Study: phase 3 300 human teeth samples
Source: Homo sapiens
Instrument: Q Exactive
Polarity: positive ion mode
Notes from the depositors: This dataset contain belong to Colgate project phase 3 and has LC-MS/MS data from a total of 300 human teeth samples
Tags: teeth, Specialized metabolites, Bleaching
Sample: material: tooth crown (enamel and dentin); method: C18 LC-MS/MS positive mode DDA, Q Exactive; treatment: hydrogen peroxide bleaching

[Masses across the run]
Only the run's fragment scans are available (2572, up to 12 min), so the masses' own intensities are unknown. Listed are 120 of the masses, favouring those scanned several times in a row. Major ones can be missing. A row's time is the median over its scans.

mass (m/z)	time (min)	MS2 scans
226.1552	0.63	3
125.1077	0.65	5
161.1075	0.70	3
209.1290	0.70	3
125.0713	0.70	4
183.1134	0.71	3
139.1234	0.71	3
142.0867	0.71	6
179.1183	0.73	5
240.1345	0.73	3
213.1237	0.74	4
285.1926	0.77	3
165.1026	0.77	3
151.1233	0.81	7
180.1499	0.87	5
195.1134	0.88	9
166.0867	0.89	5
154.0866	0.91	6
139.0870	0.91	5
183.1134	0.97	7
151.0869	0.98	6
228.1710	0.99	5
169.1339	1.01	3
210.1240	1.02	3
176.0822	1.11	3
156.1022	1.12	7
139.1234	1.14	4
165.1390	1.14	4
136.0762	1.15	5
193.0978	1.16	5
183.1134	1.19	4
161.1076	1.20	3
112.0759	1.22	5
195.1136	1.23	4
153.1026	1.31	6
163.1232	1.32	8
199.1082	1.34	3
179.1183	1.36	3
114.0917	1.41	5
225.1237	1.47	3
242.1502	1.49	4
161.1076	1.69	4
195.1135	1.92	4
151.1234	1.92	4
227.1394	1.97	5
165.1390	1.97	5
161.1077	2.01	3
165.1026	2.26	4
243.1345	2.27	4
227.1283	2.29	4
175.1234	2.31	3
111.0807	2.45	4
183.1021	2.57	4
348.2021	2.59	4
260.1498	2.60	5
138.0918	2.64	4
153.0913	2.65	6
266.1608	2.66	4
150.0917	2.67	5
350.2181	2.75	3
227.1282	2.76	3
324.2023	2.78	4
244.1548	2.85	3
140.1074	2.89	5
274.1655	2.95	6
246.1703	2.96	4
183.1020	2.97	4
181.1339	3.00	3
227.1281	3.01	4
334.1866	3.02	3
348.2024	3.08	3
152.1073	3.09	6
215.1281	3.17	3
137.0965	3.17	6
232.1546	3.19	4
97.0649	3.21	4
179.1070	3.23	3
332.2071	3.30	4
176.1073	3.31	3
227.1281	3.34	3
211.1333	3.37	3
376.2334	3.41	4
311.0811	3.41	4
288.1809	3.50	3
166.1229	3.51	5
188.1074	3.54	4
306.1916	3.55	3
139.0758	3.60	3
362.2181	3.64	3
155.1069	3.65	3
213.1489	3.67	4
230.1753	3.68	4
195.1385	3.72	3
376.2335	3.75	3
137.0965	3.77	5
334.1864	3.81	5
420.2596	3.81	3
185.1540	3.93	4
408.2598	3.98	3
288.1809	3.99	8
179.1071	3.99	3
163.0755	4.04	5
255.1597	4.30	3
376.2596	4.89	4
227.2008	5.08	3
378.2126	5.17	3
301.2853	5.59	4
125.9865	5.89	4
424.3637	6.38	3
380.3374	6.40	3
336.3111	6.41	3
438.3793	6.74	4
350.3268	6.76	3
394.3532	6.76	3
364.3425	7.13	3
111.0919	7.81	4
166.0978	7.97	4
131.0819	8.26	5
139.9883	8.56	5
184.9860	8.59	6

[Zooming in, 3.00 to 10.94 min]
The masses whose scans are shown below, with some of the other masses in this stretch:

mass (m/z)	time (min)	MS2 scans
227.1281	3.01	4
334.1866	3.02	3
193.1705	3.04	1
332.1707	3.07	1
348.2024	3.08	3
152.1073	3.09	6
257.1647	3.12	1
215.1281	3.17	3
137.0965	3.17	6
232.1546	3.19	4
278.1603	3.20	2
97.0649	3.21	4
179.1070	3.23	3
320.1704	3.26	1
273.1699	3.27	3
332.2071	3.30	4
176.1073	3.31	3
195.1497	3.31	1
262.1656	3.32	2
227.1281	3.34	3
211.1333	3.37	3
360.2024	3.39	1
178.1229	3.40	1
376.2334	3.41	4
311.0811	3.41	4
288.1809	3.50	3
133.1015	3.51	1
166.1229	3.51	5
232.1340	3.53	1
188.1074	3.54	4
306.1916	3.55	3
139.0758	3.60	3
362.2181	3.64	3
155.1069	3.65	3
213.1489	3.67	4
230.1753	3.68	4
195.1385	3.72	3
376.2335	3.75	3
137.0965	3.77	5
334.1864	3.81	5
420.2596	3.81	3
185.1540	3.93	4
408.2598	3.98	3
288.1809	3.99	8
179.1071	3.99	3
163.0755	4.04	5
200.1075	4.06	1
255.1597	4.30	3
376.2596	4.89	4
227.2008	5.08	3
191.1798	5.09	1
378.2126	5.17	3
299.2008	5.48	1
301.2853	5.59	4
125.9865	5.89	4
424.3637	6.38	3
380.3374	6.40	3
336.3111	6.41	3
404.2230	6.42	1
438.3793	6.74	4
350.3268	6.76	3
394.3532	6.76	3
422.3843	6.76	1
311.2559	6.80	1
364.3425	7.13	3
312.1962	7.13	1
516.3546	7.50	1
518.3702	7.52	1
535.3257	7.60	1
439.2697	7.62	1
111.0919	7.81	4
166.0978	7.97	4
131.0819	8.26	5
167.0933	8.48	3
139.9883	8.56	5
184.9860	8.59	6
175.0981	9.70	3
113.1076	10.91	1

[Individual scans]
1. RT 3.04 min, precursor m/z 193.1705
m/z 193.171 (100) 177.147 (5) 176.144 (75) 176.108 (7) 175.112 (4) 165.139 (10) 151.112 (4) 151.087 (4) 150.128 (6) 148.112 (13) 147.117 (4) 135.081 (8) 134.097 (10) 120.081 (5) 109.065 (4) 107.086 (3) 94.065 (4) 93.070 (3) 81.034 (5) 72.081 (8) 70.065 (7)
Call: C12H21N2+; most likely C12H20N2 as [M+H]+. No structure assigned. Confidence 0.77.
Peak formulas, by exact mass: 70.065 C4H8N+ (C8H13N lost); 72.081 C4H10N+ (C8H11N lost); 93.070 C7H9+ (C5H12N2 lost); 94.065 C6H8N+ (C6H13N lost); 107.086 C8H11+ (C4H10N2 lost); 120.081 C8H10N+ (C4H11N lost); 134.097 C9H12N+ (C3H9N lost); 147.117 C11H15+ (CH6N2 lost); 148.112 C10H14N+ (C2H7N lost); 150.128 C10H16N+ (C2H5N lost); 165.139 C10H17N2+ (C2H4 lost); 176.144 C12H18N+ (NH3 lost); 193.171 C12H21N2+ (precursor)

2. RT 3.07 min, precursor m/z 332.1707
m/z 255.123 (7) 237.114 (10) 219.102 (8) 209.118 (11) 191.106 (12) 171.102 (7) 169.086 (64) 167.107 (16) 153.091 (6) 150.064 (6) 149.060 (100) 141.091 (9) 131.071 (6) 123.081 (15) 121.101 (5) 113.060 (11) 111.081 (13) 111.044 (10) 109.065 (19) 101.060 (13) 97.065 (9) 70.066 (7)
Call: C15H26NO7+; most likely C15H22O7 as [M+NH4]+. No structure assigned. Confidence 0.96.
Peak formulas, by exact mass: 97.065 C6H9O+; 101.060 C5H9O2+; 109.065 C7H9O+; 111.044 C6H7O2+; 111.081 C7H11O+; 113.060 C6H9O2+; 121.101 C9H13+; 131.071 C6H11O3+; 141.091 C8H13O2+ (C7H13NO5 lost); 149.060 C9H9O2+; 153.091 C9H13O2+ (C6H13NO5 lost); 167.107 C10H15O2+ (C5H11NO5 lost); 169.086 C9H13O3+ (C6H13NO4 lost); 171.102 C9H15O3+ (C6H11NO4 lost); 191.106 C12H15O2+; 209.118 C12H17O3+ (C3H9NO4 lost); 219.102 C13H15O3+; 255.123 C13H19O5+ (C2H7NO2 lost)

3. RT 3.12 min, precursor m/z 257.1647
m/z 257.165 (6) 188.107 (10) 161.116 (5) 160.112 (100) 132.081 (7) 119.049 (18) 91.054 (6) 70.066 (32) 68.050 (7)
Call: The ion is C16H21N2O+. Confidence 1.00.
Peak formulas, by exact mass: 68.050 C4H6N+ (C12H15NO lost); 70.066 C4H8N+ (C12H13NO lost); 91.054 C7H7+ (C9H14N2O lost); 119.049 C8H7O+ (C8H14N2 lost); 132.081 C9H10N+ (C7H11NO lost); 160.112 C11H14N+ (C5H7NO lost); 188.107 C12H14NO+ (C4H7N lost); 257.165 C16H21N2O+ (precursor)

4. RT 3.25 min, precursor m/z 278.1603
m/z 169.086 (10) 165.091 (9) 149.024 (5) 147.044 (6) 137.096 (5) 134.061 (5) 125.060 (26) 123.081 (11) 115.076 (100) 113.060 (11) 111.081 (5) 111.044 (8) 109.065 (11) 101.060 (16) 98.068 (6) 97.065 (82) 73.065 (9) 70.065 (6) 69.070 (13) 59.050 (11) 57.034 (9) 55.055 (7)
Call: C12H24NO6+; most likely C12H20O6 as [M+NH4]+. No structure assigned. Confidence 0.90.
Peak formulas, by exact mass: 55.055 C4H7+; 57.034 C3H5O+; 59.050 C3H7O+; 69.070 C5H9+; 73.065 C4H9O+; 97.065 C6H9O+ (C6H15NO5 lost); 101.060 C5H9O2+ (C7H15NO4 lost); 109.065 C7H9O+; 111.044 C6H7O2+; 111.081 C7H11O+ (C5H13NO5 lost); 113.060 C6H9O2+ (C6H15NO4 lost); 115.076 C6H11O2+ (C6H13NO4 lost); 125.060 C7H9O2+; 137.096 C9H13O+; 147.044 C9H7O2+; 149.024 C8H5O3+; 165.091 C10H13O2+; 169.086 C9H13O3+

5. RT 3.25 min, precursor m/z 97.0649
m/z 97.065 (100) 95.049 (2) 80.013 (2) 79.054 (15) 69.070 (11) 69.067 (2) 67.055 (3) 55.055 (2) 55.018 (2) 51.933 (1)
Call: The ion is C6H9O+. Confidence 1.00.
Peak formulas, by exact mass: 55.018 C3H3O+ (C3H6 lost); 55.055 C4H7+ (C2H2O lost); 67.055 C5H7+ (CH2O lost); 69.070 C5H9+ (CO lost); 79.054 C6H7+ (H2O lost); 97.065 C6H9O+ (precursor)

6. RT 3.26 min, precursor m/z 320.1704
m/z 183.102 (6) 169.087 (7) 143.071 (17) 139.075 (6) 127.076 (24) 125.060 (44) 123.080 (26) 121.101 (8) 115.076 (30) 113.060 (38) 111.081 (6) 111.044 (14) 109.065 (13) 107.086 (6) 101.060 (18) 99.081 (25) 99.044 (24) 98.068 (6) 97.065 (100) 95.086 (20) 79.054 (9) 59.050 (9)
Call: C14H26NO7+; most likely C14H22O7 as [M+NH4]+. No structure assigned. Confidence 0.95.
Peak formulas, by exact mass: 59.050 C3H7O+; 79.054 C6H7+; 95.086 C7H11+; 97.065 C6H9O+; 99.044 C5H7O2+; 99.081 C6H11O+; 101.060 C5H9O2+; 107.086 C8H11+; 109.065 C7H9O+; 111.044 C6H7O2+; 111.081 C7H11O+; 113.060 C6H9O2+; 115.076 C6H11O2+; 121.101 C9H13+ (C5H13NO7 lost); 125.060 C7H9O2+ (C7H17NO5 lost); 127.076 C7H11O2+ (C7H15NO5 lost); 139.075 C8H11O2+ (C6H15NO5 lost); 143.071 C7H11O3+ (C7H15NO4 lost); 169.087 C9H13O3+ (C5H13NO4 lost); 183.102 C10H15O3+ (C4H11NO4 lost)

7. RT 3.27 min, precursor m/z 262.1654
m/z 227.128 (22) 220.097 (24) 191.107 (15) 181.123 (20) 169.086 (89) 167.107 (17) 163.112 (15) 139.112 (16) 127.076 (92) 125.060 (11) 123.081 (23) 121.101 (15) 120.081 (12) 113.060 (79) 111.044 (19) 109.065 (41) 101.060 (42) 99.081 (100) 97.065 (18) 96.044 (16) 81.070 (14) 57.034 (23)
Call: C12H24NO5+; most likely C12H20O5 as [M+NH4]+. No structure assigned. Confidence 0.95.
Peak formulas, by exact mass: 57.034 C3H5O+; 81.070 C6H9+ (C6H15NO5 lost); 97.065 C6H9O+ (C6H15NO4 lost); 99.081 C6H11O+ (C6H13NO4 lost); 101.060 C5H9O2+ (C7H15NO3 lost); 109.065 C7H9O+; 111.044 C6H7O2+; 113.060 C6H9O2+ (C6H15NO3 lost); 121.101 C9H13+; 125.060 C7H9O2+; 127.076 C7H11O2+ (C5H13NO3 lost); 139.112 C9H15O+ (C3H9NO4 lost); 163.112 C11H15O+; 167.107 C10H15O2+; 169.086 C9H13O3+; 181.123 C11H17O2+; 191.107 C12H15O2+; 227.128 C12H19O4+ (H2O + NH3 lost)

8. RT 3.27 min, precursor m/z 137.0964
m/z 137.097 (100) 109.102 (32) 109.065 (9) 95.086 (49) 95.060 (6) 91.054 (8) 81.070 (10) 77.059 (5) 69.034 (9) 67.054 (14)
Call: The ion is C9H13O+. Confidence 1.00.
Peak formulas, by exact mass: 67.054 C5H7+ (C4H6O lost); 69.034 C4H5O+ (C5H8 lost); 81.070 C6H9+ (C3H4O lost); 91.054 C7H7+ (C2H6O lost); 95.086 C7H11+ (C2H2O lost); 109.065 C7H9O+ (C2H4 lost); 109.102 C8H13+ (CO lost); 137.097 C9H13O+ (precursor)

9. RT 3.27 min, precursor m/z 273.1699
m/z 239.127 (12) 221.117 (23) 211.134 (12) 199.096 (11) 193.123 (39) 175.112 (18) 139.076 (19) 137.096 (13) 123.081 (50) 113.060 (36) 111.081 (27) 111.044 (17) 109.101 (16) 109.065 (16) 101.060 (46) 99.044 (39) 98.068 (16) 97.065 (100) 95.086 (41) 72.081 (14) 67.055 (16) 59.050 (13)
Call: The ion is C14H25O5+. Confidence 0.95.
Peak formulas, by exact mass: 59.050 C3H7O+; 67.055 C5H7+; 95.086 C7H11+ (C7H14O5 lost); 97.065 C6H9O+ (C8H16O4 lost); 99.044 C5H7O2+ (C9H18O3 lost); 101.060 C5H9O2+ (C9H16O3 lost); 109.065 C7H9O+ (C7H16O4 lost); 109.101 C8H13+ (C6H12O5 lost); 111.044 C6H7O2+ (C8H18O3 lost); 111.081 C7H11O+ (C7H14O4 lost); 113.060 C6H9O2+ (C8H16O3 lost); 137.096 C9H13O+ (C5H12O4 lost); 139.076 C8H11O2+ (C6H14O3 lost); 175.112 C12H15O+; 193.123 C12H17O2+; 211.134 C12H19O3+ (C2H6O2 lost); 221.117 C13H17O3+; 239.127 C13H19O4+

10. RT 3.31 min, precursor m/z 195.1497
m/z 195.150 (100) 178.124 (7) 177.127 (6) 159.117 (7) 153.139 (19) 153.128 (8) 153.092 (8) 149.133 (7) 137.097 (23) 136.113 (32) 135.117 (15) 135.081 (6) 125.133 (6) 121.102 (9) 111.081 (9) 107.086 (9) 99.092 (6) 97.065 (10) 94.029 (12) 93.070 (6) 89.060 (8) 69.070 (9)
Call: Best ion formula, uncertain: C11H19N2O+. Confidence 0.84.
Peak formulas, by exact mass: 69.070 C5H9+ (C6H10N2O lost); 93.070 C7H9+ (C4H10N2O lost); 94.029 C5H4NO+ (C6H15N lost); 97.065 C6H9O+ (C5H10N2 lost); 99.092 C5H11N2+ (C6H8O lost); 107.086 C8H11+ (C3H8N2O lost); 111.081 C7H11O+ (C4H8N2 lost); 121.102 C9H13+ (C2H6N2O lost); 125.133 C9H17+ (C2H2N2O lost); 135.081 C9H11O+ (C2H8N2 lost); 135.117 C10H15+ (CH4N2O lost); 136.113 C9H14N+ (C2H5NO lost); 137.097 C9H13O+ (C2H6N2 lost); 153.128 C10H17O+ (CH2N2 lost); 153.139 C9H17N2+ (C2H2O lost); 178.124 C11H16NO+ (NH3 lost); 195.150 C11H19N2O+ (precursor)

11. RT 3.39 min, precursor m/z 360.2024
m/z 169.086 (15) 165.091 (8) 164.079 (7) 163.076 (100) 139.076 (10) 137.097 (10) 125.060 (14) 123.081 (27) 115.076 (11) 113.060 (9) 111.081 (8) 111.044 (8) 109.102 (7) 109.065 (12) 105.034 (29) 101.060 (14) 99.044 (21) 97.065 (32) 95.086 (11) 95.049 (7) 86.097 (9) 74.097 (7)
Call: Best ion formula, uncertain: C17H30NO7+. This ion alone may not settle the call. Confidence 0.79.
Peak formulas, by exact mass: 74.097 C4H12N+; 86.097 C5H12N+; 95.049 C6H7O+; 95.086 C7H11+; 97.065 C6H9O+; 99.044 C5H7O2+; 101.060 C5H9O2+; 105.034 C7H5O+; 109.065 C7H9O+; 109.102 C8H13+; 111.044 C6H7O2+; 111.081 C7H11O+; 113.060 C6H9O2+; 115.076 C6H11O2+; 125.060 C7H9O2+; 137.097 C9H13O+; 139.076 C8H11O2+; 163.076 C10H11O2+; 165.091 C10H13O2+ (C7H17NO5 lost); 169.086 C9H13O3+ (C8H17NO4 lost)

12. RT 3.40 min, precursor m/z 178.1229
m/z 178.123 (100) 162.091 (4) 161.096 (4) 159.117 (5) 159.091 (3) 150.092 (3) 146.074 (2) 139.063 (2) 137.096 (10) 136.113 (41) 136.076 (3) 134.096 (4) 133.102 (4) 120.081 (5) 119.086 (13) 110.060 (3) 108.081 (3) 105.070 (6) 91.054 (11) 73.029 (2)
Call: C11H16NO+; most likely C11H15NO as [M+H]+. No structure assigned. Confidence 0.91.
Peak formulas, by exact mass: 91.054 C7H7+ (C4H9NO lost); 105.070 C8H9+ (C3H7NO lost); 108.081 C7H10N+ (C4H6O lost); 110.060 C6H8NO+ (C5H8 lost); 119.086 C9H11+ (C2H5NO lost); 120.081 C8H10N+ (C3H6O lost); 133.102 C10H13+ (CH3NO lost); 134.096 C9H12N+ (C2H4O lost); 136.076 C8H10NO+ (C3H6 lost); 136.113 C9H14N+ (C2H2O lost); 137.096 C9H13O+ (C2H3N lost); 150.092 C9H12NO+ (C2H4 lost); 161.096 C11H13O+ (NH3 lost); 162.091 C10H12NO+ (CH4 lost); 178.123 C11H16NO+ (precursor)

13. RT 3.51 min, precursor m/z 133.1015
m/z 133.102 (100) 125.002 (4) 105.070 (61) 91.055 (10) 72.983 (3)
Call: The ion is C10H13+. Confidence 1.00.
Peak formulas, by exact mass: 91.055 C7H7+ (C3H6 lost); 105.070 C8H9+ (C2H4 lost); 133.102 C10H13+ (precursor)

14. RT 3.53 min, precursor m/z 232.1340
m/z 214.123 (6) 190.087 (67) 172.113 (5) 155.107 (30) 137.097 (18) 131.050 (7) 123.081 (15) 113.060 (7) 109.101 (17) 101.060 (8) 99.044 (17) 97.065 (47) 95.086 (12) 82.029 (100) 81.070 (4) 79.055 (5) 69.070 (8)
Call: The ion is C14H18NO2+. Confidence 0.91.
Peak formulas, by exact mass: 69.070 C5H9+ (C9H9NO2 lost); 79.055 C6H7+ (C8H11NO2 lost); 81.070 C6H9+ (C8H9NO2 lost); 82.029 C4H4NO+ (C10H14O lost); 95.086 C7H11+ (C7H7NO2 lost); 97.065 C6H9O+ (C8H9NO lost); 99.044 C5H7O2+ (C9H11N lost); 101.060 C5H9O2+ (C9H9N lost); 109.101 C8H13+ (C6H5NO2 lost); 113.060 C6H9O2+ (C8H9N lost); 131.050 C9H7O+ (C5H11NO lost); 137.097 C9H13O+ (C5H5NO lost); 155.107 C9H15O2+ (C5H3N lost); 172.113 C12H14N+ (C2H4O2 lost); 190.087 C11H12NO2+ (C3H6 lost); 214.123 C14H16NO+ (H2O lost)

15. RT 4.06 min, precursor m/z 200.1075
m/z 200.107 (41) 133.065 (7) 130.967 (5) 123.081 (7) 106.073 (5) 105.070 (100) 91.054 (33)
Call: The ion is C13H14NO+. Confidence 1.00.
Peak formulas, by exact mass: 91.054 C7H7+ (C6H7NO lost); 105.070 C8H9+ (C5H5NO lost); 133.065 C9H9O+ (C4H5N lost); 200.107 C13H14NO+ (precursor)

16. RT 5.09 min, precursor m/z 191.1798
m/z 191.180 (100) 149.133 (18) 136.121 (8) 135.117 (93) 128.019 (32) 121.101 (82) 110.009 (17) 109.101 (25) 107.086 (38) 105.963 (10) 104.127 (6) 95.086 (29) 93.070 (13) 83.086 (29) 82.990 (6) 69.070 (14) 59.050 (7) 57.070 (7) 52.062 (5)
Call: The ion is C14H23+. Confidence 1.00.
Peak formulas, by exact mass: 57.070 C4H9+ (C10H14 lost); 69.070 C5H9+ (C9H14 lost); 83.086 C6H11+ (C8H12 lost); 93.070 C7H9+ (C7H14 lost); 95.086 C7H11+ (C7H12 lost); 107.086 C8H11+ (C6H12 lost); 109.101 C8H13+ (C6H10 lost); 121.101 C9H13+ (C5H10 lost); 135.117 C10H15+ (C4H8 lost); 149.133 C11H17+ (C3H6 lost); 191.180 C14H23+ (precursor)

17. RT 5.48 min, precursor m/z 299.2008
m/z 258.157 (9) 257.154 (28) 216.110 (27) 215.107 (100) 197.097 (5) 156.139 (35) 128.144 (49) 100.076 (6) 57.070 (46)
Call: C20H27O2+; most likely C20H26O2 as [M+H]+. No structure assigned. Confidence 0.91.
Peak formulas, by exact mass: 57.070 C4H9+; 197.097 C14H13O+ (C6H14O lost); 215.107 C14H15O2+ (C6H12 lost); 257.154 C17H21O2+ (C3H6 lost)
Structure candidates for C20H26O2 [M+H]+, most likely first: Cc1cc(O)c(C(C)C)cc1-c1cc(C(C)C)c(O)cc1C (0.06); Cc1cc(-c2cc(C)cc(C(C)C)c2O)c(O)c(C(C)C)c1 (0.03); Cc1cc(-c2cc(C)c(O)cc2C(C)C)c(C(C)C)cc1O (0.03); other (0.88)

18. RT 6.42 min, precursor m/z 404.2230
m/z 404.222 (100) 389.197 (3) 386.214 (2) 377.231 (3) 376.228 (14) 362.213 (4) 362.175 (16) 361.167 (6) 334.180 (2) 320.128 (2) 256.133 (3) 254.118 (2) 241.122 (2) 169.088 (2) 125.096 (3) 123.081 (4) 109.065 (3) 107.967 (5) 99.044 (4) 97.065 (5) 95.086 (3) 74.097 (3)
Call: The ion is C26H30NO3+. Confidence 0.93.
Peak formulas, by exact mass: 74.097 C4H12N+; 95.086 C7H11+; 97.065 C6H9O+; 99.044 C5H7O2+; 109.065 C7H9O+; 125.096 C8H13O+; 241.122 C16H17O2+ (C10H13NO lost); 254.118 C16H16NO2+ (C10H14O lost); 256.133 C16H18NO2+ (C10H12O lost); 320.128 C20H18NO3+ (C6H12 lost); 361.167 C23H23NO3+•; 362.175 C23H24NO3+ (C3H6 lost); 362.213 C24H28NO2+ (C2H2O lost); 376.228 C25H30NO2+ (CO lost); 386.214 C26H28NO2+ (H2O lost); 404.222 C26H30NO3+ (precursor)

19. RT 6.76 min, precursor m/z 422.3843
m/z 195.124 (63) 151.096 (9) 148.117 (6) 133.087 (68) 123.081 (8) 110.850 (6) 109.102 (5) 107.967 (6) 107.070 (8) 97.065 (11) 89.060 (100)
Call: C23H52NO5+; most likely C23H48O5 as [M+NH4]+. No structure assigned. Confidence 0.90.
Peak formulas, by exact mass: 97.065 C6H9O+; 107.070 C4H11O3+; 109.102 C8H13+; 151.096 C6H15O4+; 195.124 C8H19O5+
Structure candidates for C23H48O5 [M+NH4]+, most likely first: 2-[2-[2-(2-pentadecoxyethoxy)ethoxy]ethoxy]ethanol, CCCCCCCCCCCCCCCOCCOCCOCCOCCO (0.48); other (0.52)

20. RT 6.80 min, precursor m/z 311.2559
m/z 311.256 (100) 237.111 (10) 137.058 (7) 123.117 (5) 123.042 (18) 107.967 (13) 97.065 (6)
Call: C17H36NaO3+; most likely C17H36O3 as [M+Na]+. No structure assigned. This ion alone may not settle the call. Confidence 0.92.
Peak formulas, by exact mass: 97.065 C6H9O+; 123.117 C9H15+; 311.256 C17H36NaO3+ (precursor)

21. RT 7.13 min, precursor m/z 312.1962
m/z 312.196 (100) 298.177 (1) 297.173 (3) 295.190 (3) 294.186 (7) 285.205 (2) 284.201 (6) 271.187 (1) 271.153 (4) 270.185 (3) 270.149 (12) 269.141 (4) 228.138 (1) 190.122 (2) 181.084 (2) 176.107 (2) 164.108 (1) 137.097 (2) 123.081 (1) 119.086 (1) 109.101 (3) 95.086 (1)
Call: C20H26NO2+; most likely C20H25NO2 as [M+H]+. No structure assigned. Confidence 0.98.
Peak formulas, by exact mass: 95.086 C7H11+; 109.101 C8H13+; 119.086 C9H11+ (C11H15NO2 lost); 137.097 C9H13O+ (C11H13NO lost); 164.108 C10H14NO+ (C10H12O lost); 176.107 C11H14NO+ (C9H12O lost); 190.122 C12H16NO+ (C8H10O lost); 228.138 C15H18NO+ (C5H8O lost); 269.141 C17H19NO2+•; 270.149 C17H20NO2+ (C3H6 lost); 270.185 C18H24NO+ (C2H2O lost); 284.201 C19H26NO+ (CO lost); 294.186 C20H24NO+ (H2O lost); 297.173 C19H23NO2+•; 312.196 C20H26NO2+ (precursor)

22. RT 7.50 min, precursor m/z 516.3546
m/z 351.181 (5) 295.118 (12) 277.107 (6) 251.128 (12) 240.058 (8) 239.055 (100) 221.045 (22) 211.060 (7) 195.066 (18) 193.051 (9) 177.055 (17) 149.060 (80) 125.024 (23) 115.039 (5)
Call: C27H50NO8+; most likely C27H46O8 as [M+NH4]+. No structure assigned. This scan alone may not settle the call. Confidence 0.74.
Peak formulas, by exact mass: 115.039 C5H7O3+; 125.024 C6H5O3+; 149.060 C9H9O2+; 177.055 C10H9O3+; 193.051 C10H9O4+; 195.066 C10H11O4+; 211.060 C10H11O5+; 221.045 C11H9O5+; 239.055 C11H11O6+; 251.128 C14H19O4+; 277.107 C15H17O5+

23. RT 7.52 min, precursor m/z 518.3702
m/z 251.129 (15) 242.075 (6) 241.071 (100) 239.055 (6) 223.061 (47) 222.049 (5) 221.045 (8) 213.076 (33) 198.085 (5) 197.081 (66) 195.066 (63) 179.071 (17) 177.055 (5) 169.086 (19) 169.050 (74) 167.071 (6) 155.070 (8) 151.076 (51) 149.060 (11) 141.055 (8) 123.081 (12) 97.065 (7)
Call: C27H52NO8+; most likely C27H48O8 as [M+NH4]+. No structure assigned. Confidence 0.93.
Peak formulas, by exact mass: 97.065 C6H9O+; 141.055 C7H9O3+; 149.060 C9H9O2+; 151.076 C9H11O2+; 155.070 C8H11O3+; 167.071 C9H11O3+; 169.050 C8H9O4+; 169.086 C9H13O3+; 177.055 C10H9O3+; 179.071 C10H11O3+; 195.066 C10H11O4+; 197.081 C10H13O4+; 213.076 C10H13O5+; 221.045 C11H9O5+; 223.061 C11H11O5+; 239.055 C11H11O6+; 241.071 C11H13O6+; 251.129 C14H19O4+

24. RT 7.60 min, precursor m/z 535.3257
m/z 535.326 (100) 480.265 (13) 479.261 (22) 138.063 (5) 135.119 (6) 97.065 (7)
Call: Best ion formula, uncertain: C28H48NaO8+. This scan alone may not settle the call. Confidence 0.72.
Peak formulas, by exact mass: 97.065 C6H9O+; 479.261 C24H40NaO8+ (C4H8 lost); 535.326 C28H48NaO8+ (precursor)

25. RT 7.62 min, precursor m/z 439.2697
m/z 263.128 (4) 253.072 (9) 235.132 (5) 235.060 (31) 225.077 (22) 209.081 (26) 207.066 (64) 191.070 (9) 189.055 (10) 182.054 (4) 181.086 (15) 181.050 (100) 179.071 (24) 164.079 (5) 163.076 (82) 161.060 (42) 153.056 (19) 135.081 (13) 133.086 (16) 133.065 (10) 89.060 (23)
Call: Formula candidates: C24H39O7+ 0.85. Assuming C24H39O7+: assigned product ions: 263.128 C15H19O4+, 253.072 C12H13O6+, 235.132 C14H19O3+, 235.060 C12H11O5+, 225.077 C11H13O5+, 209.081 C11H13O4+, 207.066 C11H11O4+, 191.070 C11H11O3+, 189.055 C11H9O3+, 181.086 C10H13O3+, 181.050 C9H9O4+, 179.071 C10H11O3+, 163.076 C10H11O2+, 161.060 C10H9O2+, 153.056 C8H9O3+, 135.081 C9H11O+, 133.065 C9H9O+.

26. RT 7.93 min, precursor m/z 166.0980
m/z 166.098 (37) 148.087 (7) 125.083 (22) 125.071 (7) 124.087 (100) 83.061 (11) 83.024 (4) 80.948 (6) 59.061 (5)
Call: The ion is C8H12N3O+. Confidence 0.99.
Peak formulas, by exact mass: 59.061 C2H7N2+ (C6H5NO lost); 83.024 C3H3N2O+ (C5H9N lost); 83.061 C4H7N2+ (C4H5NO lost); 124.087 C6H10N3+ (C2H2O lost); 125.071 C6H9N2O+ (C2H3N lost); 148.087 C8H10N3+ (H2O lost); 166.098 C8H12N3O+ (precursor)

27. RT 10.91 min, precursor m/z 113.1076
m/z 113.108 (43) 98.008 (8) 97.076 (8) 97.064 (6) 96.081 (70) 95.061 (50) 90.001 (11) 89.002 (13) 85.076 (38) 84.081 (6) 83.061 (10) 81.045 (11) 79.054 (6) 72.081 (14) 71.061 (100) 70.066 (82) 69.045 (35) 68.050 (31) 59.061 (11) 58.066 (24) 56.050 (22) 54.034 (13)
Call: C6H13N2+; most likely C6H12N2 as [M+H]+. No structure assigned. Confidence 0.93.
Peak formulas, by exact mass: 54.034 C3H4N+ (C3H9N lost); 56.050 C3H6N+ (C3H7N lost); 58.066 C3H8N+ (C3H5N lost); 59.061 C2H7N2+ (C4H6 lost); 68.050 C4H6N+ (C2H7N lost); 69.045 C3H5N2+ (C3H8 lost); 70.066 C4H8N+ (C2H5N lost); 71.061 C3H7N2+ (C3H6 lost); 72.081 C4H10N+ (C2H3N lost); 83.061 C4H7N2+ (C2H6 lost); 84.081 C5H10N+ (CH3N lost); 85.076 C4H9N2+ (C2H4 lost); 96.081 C6H10N+ (NH3 lost); 97.076 C5H9N2+ (CH4 lost); 113.108 C6H13N2+ (precursor)

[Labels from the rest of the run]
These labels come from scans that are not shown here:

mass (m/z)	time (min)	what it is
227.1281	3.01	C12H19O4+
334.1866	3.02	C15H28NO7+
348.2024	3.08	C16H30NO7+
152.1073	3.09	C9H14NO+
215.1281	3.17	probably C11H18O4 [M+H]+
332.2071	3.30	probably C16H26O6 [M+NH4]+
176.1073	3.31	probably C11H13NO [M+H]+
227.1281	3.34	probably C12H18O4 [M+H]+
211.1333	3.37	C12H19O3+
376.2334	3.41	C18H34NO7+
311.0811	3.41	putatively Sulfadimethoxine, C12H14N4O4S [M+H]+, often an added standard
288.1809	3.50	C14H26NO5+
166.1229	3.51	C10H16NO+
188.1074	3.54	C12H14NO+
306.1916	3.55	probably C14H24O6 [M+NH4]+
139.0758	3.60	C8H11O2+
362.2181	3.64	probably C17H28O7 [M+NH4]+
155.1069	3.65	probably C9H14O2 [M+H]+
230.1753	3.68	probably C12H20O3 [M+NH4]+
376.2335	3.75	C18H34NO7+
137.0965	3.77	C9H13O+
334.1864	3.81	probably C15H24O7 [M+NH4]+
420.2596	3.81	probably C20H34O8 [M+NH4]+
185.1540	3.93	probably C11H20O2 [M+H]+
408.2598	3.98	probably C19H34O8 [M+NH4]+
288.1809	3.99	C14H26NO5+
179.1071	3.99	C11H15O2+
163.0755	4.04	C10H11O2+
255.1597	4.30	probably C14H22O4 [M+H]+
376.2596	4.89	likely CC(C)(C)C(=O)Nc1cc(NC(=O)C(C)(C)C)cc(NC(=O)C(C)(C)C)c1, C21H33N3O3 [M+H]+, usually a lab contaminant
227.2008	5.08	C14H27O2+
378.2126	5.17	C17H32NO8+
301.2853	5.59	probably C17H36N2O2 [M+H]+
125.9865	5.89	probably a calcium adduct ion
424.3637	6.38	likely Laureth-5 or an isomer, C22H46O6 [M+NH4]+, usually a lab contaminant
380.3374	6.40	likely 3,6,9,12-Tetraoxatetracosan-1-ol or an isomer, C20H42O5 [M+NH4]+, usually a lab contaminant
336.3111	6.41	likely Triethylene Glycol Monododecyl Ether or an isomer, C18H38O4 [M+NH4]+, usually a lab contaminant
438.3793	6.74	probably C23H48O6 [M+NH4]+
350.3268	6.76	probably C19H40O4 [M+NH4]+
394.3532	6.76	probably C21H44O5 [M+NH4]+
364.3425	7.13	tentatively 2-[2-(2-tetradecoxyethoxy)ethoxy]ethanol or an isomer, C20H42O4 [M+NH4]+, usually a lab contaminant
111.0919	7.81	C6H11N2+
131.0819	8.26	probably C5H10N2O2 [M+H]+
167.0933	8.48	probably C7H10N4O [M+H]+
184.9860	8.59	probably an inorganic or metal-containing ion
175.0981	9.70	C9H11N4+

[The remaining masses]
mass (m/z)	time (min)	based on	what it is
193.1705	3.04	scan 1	probably C12H20N2 [M+H]+
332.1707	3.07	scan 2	probably C15H22O7 [M+NH4]+
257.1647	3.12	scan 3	C16H21N2O+
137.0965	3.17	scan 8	C9H13O+
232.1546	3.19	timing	probably [M+NH4]+ of the molecule that gives 215.1281 (C11H18O4)
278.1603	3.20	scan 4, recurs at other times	probably C12H20O6 [M+NH4]+ (perhaps background, or a peak's tail)
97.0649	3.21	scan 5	C6H9O+
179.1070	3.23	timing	probably [M+H-2H2O]+ of the molecule that gives 215.1281 (C11H18O4)
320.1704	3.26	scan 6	probably C14H22O7 [M+NH4]+
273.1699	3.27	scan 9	C14H25O5+
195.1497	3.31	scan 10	tentatively C11H19N2O+
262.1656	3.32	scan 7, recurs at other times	probably C12H20O5 [M+NH4]+ (perhaps background, or a peak's tail)
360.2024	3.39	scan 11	tentatively C17H30NO7+
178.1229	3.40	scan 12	probably C11H15NO [M+H]+
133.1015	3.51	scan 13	C10H13+
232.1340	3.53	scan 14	C14H18NO2+
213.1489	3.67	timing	probably [M+H]+ of the molecule that gives 230.1753 (C12H20O3)
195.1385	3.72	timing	probably [M+H-H2O]+ of the molecule that gives 230.1753 (C12H20O3)
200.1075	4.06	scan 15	C13H14NO+
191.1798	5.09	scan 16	C14H23+
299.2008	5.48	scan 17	probably C20H26O2 [M+H]+
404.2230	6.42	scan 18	C26H30NO3+
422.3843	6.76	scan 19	probably C23H48O5 [M+NH4]+
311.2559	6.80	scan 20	probably C17H36O3 [M+Na]+
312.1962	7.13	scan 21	probably C20H25NO2 [M+H]+
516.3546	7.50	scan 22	probably C27H46O8 [M+NH4]+
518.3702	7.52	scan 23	probably C27H48O8 [M+NH4]+
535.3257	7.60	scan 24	tentatively C28H48NaO8+
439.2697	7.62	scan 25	unassigned
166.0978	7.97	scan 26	C8H12N3O+
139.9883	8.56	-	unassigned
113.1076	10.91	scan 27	probably C6H12N2 [M+H]+

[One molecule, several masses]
- At 3.17 min, 3 masses probably come from one molecule, C11H18O4: 215.1281 [M+H]+, 232.1546 [M+NH4]+ and 179.1070 [M+H-2H2O]+.
- At 3.68 min, 3 masses probably come from one molecule, C12H20O3: 230.1753 [M+NH4]+, 213.1489 [M+H]+ and 195.1385 [M+H-H2O]+.